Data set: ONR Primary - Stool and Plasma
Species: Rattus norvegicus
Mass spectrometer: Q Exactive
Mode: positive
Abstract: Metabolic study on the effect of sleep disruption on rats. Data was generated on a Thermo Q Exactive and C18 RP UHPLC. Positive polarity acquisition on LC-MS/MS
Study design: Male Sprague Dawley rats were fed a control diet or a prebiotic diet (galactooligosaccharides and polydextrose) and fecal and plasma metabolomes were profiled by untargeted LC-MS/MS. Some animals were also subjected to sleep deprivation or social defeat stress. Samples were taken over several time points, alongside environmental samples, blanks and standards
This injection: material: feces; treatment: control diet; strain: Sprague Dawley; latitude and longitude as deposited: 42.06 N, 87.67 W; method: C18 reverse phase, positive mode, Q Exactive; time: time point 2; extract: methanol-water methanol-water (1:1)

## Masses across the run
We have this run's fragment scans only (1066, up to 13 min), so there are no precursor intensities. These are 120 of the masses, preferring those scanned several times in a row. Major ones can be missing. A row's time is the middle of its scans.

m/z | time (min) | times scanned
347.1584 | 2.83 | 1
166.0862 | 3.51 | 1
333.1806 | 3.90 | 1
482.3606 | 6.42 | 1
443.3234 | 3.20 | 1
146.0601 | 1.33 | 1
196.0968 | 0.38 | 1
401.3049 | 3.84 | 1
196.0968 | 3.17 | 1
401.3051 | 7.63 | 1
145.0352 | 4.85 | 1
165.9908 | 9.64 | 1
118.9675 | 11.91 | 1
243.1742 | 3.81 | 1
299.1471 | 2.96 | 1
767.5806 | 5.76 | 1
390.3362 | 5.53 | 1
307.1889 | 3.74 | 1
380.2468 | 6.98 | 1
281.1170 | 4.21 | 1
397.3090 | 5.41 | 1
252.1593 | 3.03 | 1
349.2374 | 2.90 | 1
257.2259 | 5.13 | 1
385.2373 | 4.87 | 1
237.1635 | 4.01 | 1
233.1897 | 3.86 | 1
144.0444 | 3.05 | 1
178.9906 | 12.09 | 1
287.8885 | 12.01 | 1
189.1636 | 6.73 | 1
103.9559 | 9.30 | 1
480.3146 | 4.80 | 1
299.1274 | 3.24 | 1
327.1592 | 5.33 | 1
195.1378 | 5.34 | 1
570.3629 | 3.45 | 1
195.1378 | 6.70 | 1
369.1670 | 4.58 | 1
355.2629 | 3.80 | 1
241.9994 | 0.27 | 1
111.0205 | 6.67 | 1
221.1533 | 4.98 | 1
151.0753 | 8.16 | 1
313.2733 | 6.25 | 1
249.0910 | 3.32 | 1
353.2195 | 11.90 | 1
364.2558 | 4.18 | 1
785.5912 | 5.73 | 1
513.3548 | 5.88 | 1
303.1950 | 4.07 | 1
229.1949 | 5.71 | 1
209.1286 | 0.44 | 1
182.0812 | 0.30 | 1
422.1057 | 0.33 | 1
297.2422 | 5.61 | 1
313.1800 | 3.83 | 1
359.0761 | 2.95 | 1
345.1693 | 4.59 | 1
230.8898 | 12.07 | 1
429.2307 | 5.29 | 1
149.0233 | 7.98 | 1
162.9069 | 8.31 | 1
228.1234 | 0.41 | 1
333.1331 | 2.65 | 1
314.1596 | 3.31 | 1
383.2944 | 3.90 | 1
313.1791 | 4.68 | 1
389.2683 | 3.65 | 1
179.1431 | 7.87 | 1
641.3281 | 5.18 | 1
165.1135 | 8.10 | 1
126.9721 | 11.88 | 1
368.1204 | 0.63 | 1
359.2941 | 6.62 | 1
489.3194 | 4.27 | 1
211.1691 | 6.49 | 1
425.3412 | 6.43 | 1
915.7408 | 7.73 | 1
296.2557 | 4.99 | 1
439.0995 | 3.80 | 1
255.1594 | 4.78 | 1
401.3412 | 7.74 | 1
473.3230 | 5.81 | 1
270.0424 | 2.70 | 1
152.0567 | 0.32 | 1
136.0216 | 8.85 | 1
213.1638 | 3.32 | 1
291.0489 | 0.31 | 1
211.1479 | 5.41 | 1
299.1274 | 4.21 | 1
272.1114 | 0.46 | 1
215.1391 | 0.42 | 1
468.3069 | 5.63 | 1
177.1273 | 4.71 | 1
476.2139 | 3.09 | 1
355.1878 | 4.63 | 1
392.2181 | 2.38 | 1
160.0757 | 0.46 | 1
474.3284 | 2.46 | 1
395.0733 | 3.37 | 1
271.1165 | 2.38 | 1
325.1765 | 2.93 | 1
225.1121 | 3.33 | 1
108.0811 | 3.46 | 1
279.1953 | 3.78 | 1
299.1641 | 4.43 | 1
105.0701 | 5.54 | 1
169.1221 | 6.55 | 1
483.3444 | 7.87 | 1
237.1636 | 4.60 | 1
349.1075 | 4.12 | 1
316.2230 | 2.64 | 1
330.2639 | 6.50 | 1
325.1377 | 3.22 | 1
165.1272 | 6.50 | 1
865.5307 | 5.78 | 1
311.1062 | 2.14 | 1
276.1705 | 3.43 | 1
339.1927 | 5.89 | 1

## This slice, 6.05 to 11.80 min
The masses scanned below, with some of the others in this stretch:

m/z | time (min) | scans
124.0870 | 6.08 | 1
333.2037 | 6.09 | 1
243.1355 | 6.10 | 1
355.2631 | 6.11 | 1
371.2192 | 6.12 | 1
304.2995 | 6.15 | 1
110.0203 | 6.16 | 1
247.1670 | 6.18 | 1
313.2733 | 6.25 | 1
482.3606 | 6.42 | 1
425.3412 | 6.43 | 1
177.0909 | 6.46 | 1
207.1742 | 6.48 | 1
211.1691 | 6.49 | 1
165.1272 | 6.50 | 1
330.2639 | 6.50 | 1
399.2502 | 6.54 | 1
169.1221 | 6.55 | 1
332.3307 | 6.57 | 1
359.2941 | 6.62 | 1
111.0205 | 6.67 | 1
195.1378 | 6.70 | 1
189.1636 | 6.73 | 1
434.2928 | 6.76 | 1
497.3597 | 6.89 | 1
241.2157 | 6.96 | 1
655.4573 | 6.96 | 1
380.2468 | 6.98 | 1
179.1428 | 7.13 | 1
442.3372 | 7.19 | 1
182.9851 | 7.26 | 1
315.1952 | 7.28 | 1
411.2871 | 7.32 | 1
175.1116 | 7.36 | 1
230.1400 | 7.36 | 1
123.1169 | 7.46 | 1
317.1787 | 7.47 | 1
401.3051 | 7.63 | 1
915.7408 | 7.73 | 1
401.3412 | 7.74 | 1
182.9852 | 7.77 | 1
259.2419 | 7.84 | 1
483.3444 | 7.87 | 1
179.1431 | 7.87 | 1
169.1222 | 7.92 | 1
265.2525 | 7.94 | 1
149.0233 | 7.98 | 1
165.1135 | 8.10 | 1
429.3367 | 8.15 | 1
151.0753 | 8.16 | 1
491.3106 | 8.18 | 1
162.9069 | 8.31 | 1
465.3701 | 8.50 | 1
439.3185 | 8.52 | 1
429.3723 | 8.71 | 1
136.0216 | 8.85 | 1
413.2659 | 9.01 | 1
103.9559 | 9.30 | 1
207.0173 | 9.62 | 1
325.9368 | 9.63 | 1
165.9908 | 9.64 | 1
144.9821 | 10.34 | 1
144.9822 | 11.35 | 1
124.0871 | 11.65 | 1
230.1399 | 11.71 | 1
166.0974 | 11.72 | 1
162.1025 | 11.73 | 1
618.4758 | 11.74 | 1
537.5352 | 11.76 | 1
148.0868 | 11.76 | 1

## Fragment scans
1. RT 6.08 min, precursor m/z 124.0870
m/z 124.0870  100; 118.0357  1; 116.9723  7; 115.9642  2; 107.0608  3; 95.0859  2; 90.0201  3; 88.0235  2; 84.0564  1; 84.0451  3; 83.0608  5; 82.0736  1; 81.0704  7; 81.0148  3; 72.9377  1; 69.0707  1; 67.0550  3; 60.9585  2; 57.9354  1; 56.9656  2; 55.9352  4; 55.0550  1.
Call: Ion formula probably C6H10N3+.

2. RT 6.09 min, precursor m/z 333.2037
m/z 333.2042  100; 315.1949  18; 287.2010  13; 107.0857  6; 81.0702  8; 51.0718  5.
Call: Ion formula probably C18H30NaO4+. The call may need more than this one scan.

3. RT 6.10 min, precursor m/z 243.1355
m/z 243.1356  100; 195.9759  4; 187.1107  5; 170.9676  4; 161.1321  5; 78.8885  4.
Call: Ion formula probably C14H20NaO2+.

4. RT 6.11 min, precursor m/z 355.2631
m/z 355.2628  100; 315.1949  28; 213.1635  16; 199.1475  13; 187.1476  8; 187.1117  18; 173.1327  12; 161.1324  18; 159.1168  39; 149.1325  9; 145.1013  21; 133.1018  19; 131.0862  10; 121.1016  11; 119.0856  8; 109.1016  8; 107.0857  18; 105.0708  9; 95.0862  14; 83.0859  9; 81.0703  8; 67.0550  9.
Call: Likely formula C24H38O4 ([M+H-2H2O]+, ion C24H35O2+). (p = 0.86). Class: Steroids and steroid derivatives.
Annotated peaks:
  67.0550 C5H7+
  81.0703 C6H9+
  83.0859 C6H11+
  95.0862 C7H11+
  105.0708 C8H9+
  107.0857 C8H11+
  109.1016 C8H13+
  119.0856 C9H11+
  121.1016 C9H13+
  131.0862 C10H11+
  133.1018 C10H13+
  145.1013 C11H13+
  149.1325 C11H17+
  159.1168 C12H15+
  161.1324 C12H17+
  173.1327 C13H17+
  187.1117 C13H15O+
  187.1476 C14H19+
  199.1475 C15H19+
  213.1635 C16H21+
  355.2628 C24H35O2+ (precursor)

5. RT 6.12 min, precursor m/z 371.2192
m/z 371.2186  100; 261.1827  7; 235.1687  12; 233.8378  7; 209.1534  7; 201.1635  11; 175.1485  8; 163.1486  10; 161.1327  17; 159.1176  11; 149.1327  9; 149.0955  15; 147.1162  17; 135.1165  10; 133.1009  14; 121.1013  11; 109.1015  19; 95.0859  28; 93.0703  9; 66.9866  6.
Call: Likely formula C21H32O4 ([M+Na]+, ion C21H32NaO4+). (p = 0.80).
Annotated peaks:
  93.0703 C7H9+
  95.0859 C7H11+
  109.1015 C8H13+
  121.1013 C9H13+
  133.1009 C10H13+
  135.1165 C10H15+
  147.1162 C11H15+
  149.0955 C10H13O+
  149.1327 C11H17+
  159.1176 C12H15+
  161.1327 C12H17+
  163.1486 C12H19+
  175.1485 C13H19+
  201.1635 C15H21+
  209.1534 C13H21O2+
  235.1687 C15H23O2+
  261.1827 C15H26NaO2+
  371.2186 C21H32NaO4+ (precursor)
Chance of each structure for C21H32O4 [M+Na]+:
  Alfadolone, CC12CC(=O)C3C(CCC4CC(O)CCC43C)C1CCC2C(=O)CO: 0.44
  17alpha,21-Dihydroxypregnenolone, CC12CCC(O)CC1=CCC1C2CCC2(C)C1CCC2(O)C(=O)CO: 0.04
  other: 0.52

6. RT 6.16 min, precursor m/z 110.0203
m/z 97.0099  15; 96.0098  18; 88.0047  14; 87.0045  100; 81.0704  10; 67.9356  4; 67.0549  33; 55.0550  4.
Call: No confident formula. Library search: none.

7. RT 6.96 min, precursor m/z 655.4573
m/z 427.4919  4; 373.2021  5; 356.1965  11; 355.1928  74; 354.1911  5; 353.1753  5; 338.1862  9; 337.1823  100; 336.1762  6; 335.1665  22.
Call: Ranked ion formulas (unconfirmed): C41H59N4O3+ 0.08. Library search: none.

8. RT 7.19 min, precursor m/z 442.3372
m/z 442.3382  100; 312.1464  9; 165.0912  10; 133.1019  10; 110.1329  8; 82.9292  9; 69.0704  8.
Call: Ion formula probably C27H46NaO3+. What was isolated is the M+1 isotope of that ion. (p = 0.58)

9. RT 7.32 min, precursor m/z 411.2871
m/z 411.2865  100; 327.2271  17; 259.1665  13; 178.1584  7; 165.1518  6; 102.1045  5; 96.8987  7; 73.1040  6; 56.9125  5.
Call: Ion formula probably C25H40NaO3+. This scan alone may not settle the call.

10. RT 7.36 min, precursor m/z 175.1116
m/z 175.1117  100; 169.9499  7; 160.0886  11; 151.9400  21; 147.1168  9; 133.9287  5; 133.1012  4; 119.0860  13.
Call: The ion is C12H15O+. (p = 0.99).
Annotated peaks:
  119.0860 C9H11+ (C3H4O lost)
  133.1012 C10H13+ (C2H2O lost)
  147.1168 C11H15+ (CO lost)
  160.0886 C11H12O+•
  175.1117 C12H15O+ (precursor)

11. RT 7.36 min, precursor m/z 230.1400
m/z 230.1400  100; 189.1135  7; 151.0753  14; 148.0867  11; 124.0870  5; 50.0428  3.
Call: The ion is C12H16N5+. This scan alone may not settle the call. (p = 0.90).
Annotated peaks:
  124.0870 C6H10N3+
  148.0867 C8H10N3+ (C4H6N2 lost)
  189.1135 C10H13N4+ (C2H3N lost)
  230.1400 C12H16N5+ (precursor)

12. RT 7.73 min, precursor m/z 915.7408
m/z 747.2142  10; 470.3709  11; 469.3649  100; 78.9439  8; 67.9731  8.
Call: Ion formula probably C58H100NaO6+. (p = 0.88).
Annotated peaks:
  469.3649 C29H50NaO3+

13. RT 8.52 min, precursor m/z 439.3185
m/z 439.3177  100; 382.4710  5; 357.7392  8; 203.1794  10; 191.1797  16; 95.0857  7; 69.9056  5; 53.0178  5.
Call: Ion formula probably C27H44NaO3+. This scan alone may not settle the call. (p = 0.69).
Annotated peaks:
  95.0857 C7H11+
  191.1797 C14H23+
  203.1794 C15H23+
  439.3177 C27H44NaO3+ (precursor)
Chance of each structure for C27H44O3 [M+Na]+:
  Secalciferol, C=C1CCC(O)CC1=CC=C1CCCC2(C)C1CCC2C(C)CCC(O)C(C)(C)O: 0.20
  Calcitriol, C=C1C(=CC=C2CCCC3(C)C2CCC3C(C)CCCC(C)(C)O)CC(O)CC1O: 0.10
  Tacalcitol, C=C1C(=CC=C2CCCC3(C)C2CCC3C(C)CCC(O)C(C)C)CC(O)CC1O: 0.04
  other: 0.66

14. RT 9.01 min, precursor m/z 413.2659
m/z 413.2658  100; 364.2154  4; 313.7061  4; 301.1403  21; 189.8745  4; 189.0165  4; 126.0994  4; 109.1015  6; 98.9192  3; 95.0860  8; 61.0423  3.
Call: The ion is C24H38NaO4+.

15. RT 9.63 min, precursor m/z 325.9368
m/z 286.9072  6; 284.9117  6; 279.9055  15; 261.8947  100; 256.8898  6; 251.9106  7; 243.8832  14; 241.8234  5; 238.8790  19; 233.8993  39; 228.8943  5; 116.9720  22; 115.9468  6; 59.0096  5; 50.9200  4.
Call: Likely inorganic or metal-containing ion. (p = 0.80)

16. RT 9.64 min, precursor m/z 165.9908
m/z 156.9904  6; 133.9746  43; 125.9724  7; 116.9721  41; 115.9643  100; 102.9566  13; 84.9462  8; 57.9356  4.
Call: Likely inorganic or metal-containing ion. (p = 0.80)

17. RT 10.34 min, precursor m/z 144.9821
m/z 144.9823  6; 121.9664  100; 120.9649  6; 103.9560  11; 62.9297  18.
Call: Likely inorganic or metal-containing ion. (p = 0.80)

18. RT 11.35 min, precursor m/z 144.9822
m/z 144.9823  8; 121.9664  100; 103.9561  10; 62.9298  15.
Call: Likely inorganic or metal-containing ion. (p = 0.80)

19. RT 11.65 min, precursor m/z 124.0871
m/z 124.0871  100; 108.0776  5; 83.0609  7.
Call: The ion is C6H10N3+. This scan alone may not settle the call. (p = 0.96).
Annotated peaks:
  83.0609 C4H7N2+ (C2H3N lost)
  124.0871 C6H10N3+ (precursor)

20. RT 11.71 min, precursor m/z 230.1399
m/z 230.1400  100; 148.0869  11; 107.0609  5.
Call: Likely formula C12H15N5 ([M+H]+, ion C12H16N5+). This scan alone may not settle the call. (p = 0.85).
Annotated peaks:
  107.0609 C6H7N2+
  148.0869 C8H10N3+ (C4H6N2 lost)
  230.1400 C12H16N5+ (precursor)

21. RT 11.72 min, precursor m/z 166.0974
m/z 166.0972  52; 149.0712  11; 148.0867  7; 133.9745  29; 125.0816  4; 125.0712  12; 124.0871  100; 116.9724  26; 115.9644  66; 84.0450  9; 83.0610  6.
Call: Likely formula C8H11N3O ([M+H]+, ion C8H12N3O+). This scan alone may not settle the call. (p = 0.88).
Annotated peaks:
  83.0610 C4H7N2+ (C4H5NO lost)
  84.0450 C4H6NO+ (C4H6N2 lost)
  124.0871 C6H10N3+ (C2H2O lost)
  125.0712 C6H9N2O+ (C2H3N lost)
  148.0867 C8H10N3+ (H2O lost)
  149.0712 C8H9N2O+ (NH3 lost)
  166.0972 C8H12N3O+ (precursor)

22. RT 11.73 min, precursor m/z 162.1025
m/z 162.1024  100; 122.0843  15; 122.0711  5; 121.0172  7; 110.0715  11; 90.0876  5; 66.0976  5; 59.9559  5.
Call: Likely formula C9H11N3 ([M+H]+, ion C9H12N3+). (p = 0.79).
Annotated peaks:
  110.0715 C5H8N3+ (C4H4 lost)
  122.0711 C6H8N3+ (C3H4 lost)
  122.0843 C7H10N2+•
  162.1024 C9H12N3+ (precursor)

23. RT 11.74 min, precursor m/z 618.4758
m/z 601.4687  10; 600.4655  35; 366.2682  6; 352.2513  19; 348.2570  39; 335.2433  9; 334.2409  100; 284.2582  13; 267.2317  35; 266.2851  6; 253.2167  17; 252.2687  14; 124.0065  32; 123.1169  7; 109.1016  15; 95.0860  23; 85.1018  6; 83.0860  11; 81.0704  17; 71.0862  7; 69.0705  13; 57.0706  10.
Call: Likely formula C34H67NO6S ([M+H]+, ion C34H68NO6S+). (p = 0.89). Class: Fatty Acyls.
Annotated peaks:
  57.0706 C4H9+
  69.0705 C5H9+
  71.0862 C5H11+
  81.0704 C6H9+
  83.0860 C6H11+
  85.1018 C6H13+
  95.0860 C7H11+
  109.1016 C8H13+
  123.1169 C9H15+
  124.0065 C2H6NO3S+
  252.2687 C17H34N+
  253.2167 C16H29O2+
  266.2851 C18H36N+
  267.2317 C17H31O2+
  284.2582 C17H34NO2+
  334.2409 C17H36NO3S+
  348.2570 C18H38NO3S+
  352.2513 C17H38NO4S+
  366.2682 C18H40NO4S+
  600.4655 C34H66NO5S+ (H2O lost)
Chance of each structure for C34H67NO6S [M+H]+:
  CC(C)CCCCCCCCCCCC(=O)CC(=O)NC(CS(=O)(=O)O)C(O)CCCCCCCCCCCC(C)C (in silico): 0.10
  other: 0.90

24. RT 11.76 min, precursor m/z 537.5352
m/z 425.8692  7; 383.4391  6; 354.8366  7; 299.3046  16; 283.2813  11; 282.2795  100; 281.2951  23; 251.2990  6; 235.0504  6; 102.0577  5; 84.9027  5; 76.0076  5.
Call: Tentatively N-[2-(hexadecanoylamino)ethyl]hexadecanamide, CCCCCCCCCCCCCCCC(=O)NCCNC(=O)CCCCCCCCCCCCCCC or a related isomer (C34H68N2O2, [M+H]+). (p = 0.53). Class: Fatty Acyls. This scan alone may not settle the call.
Annotated peaks:
  281.2951 C18H37N2+
  282.2795 C18H36NO+

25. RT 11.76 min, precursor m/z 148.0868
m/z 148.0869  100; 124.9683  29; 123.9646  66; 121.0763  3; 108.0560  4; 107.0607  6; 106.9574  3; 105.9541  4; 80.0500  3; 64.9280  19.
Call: Ion formula probably C8H10N3+. Some main peaks are unassigned, so the spectrum may be mixed.

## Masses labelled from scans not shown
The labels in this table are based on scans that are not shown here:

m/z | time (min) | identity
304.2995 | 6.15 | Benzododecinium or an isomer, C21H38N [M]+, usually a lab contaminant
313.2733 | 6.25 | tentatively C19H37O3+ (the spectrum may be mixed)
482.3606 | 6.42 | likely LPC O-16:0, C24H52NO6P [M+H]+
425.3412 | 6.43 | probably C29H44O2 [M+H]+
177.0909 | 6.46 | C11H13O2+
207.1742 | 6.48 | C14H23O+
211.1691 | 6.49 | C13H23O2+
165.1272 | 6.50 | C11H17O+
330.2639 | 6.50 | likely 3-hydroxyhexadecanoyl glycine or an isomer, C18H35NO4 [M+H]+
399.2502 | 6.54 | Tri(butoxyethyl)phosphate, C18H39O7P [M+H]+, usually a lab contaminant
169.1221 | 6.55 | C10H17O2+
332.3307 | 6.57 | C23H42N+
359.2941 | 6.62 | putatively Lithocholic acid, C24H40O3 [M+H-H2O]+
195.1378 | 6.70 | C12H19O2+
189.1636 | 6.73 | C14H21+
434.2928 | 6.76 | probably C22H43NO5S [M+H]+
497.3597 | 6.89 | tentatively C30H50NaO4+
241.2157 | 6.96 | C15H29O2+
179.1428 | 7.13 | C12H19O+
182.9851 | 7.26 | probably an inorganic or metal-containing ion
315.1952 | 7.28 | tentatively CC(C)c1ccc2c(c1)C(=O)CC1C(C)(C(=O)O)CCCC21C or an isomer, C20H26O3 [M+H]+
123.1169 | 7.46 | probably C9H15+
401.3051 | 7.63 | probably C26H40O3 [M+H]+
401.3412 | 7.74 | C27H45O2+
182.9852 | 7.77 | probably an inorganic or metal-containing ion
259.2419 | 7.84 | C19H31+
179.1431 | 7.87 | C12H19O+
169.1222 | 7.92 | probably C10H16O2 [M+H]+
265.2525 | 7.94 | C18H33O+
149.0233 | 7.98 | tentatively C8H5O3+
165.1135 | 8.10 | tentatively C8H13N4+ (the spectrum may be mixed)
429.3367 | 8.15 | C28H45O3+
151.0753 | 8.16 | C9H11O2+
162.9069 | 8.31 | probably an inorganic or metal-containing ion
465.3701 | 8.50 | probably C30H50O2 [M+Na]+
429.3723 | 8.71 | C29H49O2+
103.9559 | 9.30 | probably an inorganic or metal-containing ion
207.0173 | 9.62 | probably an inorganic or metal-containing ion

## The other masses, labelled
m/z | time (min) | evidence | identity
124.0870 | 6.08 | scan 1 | tentatively C6H10N3+
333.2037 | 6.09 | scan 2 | tentatively C18H30NaO4+
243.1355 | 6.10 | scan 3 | tentatively C14H20NaO2+
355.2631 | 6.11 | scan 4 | probably C24H38O4 [M+H-2H2O]+
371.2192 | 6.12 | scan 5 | probably C21H32O4 [M+Na]+
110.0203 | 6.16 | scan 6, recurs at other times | not assigned (perhaps background, or a peak's tail)
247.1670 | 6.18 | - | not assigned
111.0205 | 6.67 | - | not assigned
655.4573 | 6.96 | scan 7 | not assigned
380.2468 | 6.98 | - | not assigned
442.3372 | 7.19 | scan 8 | perhaps an isotope peak of C27H46NaO3+
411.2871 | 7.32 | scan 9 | tentatively C25H40NaO3+
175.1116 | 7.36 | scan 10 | C12H15O+
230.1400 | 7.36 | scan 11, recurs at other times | probably C12H16N5+ (perhaps background, or a peak's tail)
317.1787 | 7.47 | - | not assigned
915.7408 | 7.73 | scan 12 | tentatively C58H100NaO6+
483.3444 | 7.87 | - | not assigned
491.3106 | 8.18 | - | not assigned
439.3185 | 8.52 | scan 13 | tentatively C27H44NaO3+
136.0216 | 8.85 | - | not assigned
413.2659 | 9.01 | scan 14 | probably C24H38NaO4+
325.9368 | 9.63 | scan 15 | probably an inorganic or metal-containing ion
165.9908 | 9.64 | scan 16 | probably an inorganic or metal-containing ion
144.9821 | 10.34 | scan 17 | probably an inorganic or metal-containing ion
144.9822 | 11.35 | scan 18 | probably an inorganic or metal-containing ion
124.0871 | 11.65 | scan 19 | probably C6H10N3+
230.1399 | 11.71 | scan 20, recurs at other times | probably C12H15N5 [M+H]+ (perhaps background, or a peak's tail)
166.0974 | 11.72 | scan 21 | probably C8H11N3O [M+H]+
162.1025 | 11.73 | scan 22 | probably C9H11N3 [M+H]+
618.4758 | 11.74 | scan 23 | probably C34H67NO6S [M+H]+
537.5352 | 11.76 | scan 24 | tentatively N-[2-(hexadecanoylamino)ethyl]hexadecanamide or an isomer, C34H68N2O2 [M+H]+, usually a lab contaminant
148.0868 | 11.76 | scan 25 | tentatively C8H10N3+ (the spectrum may be mixed)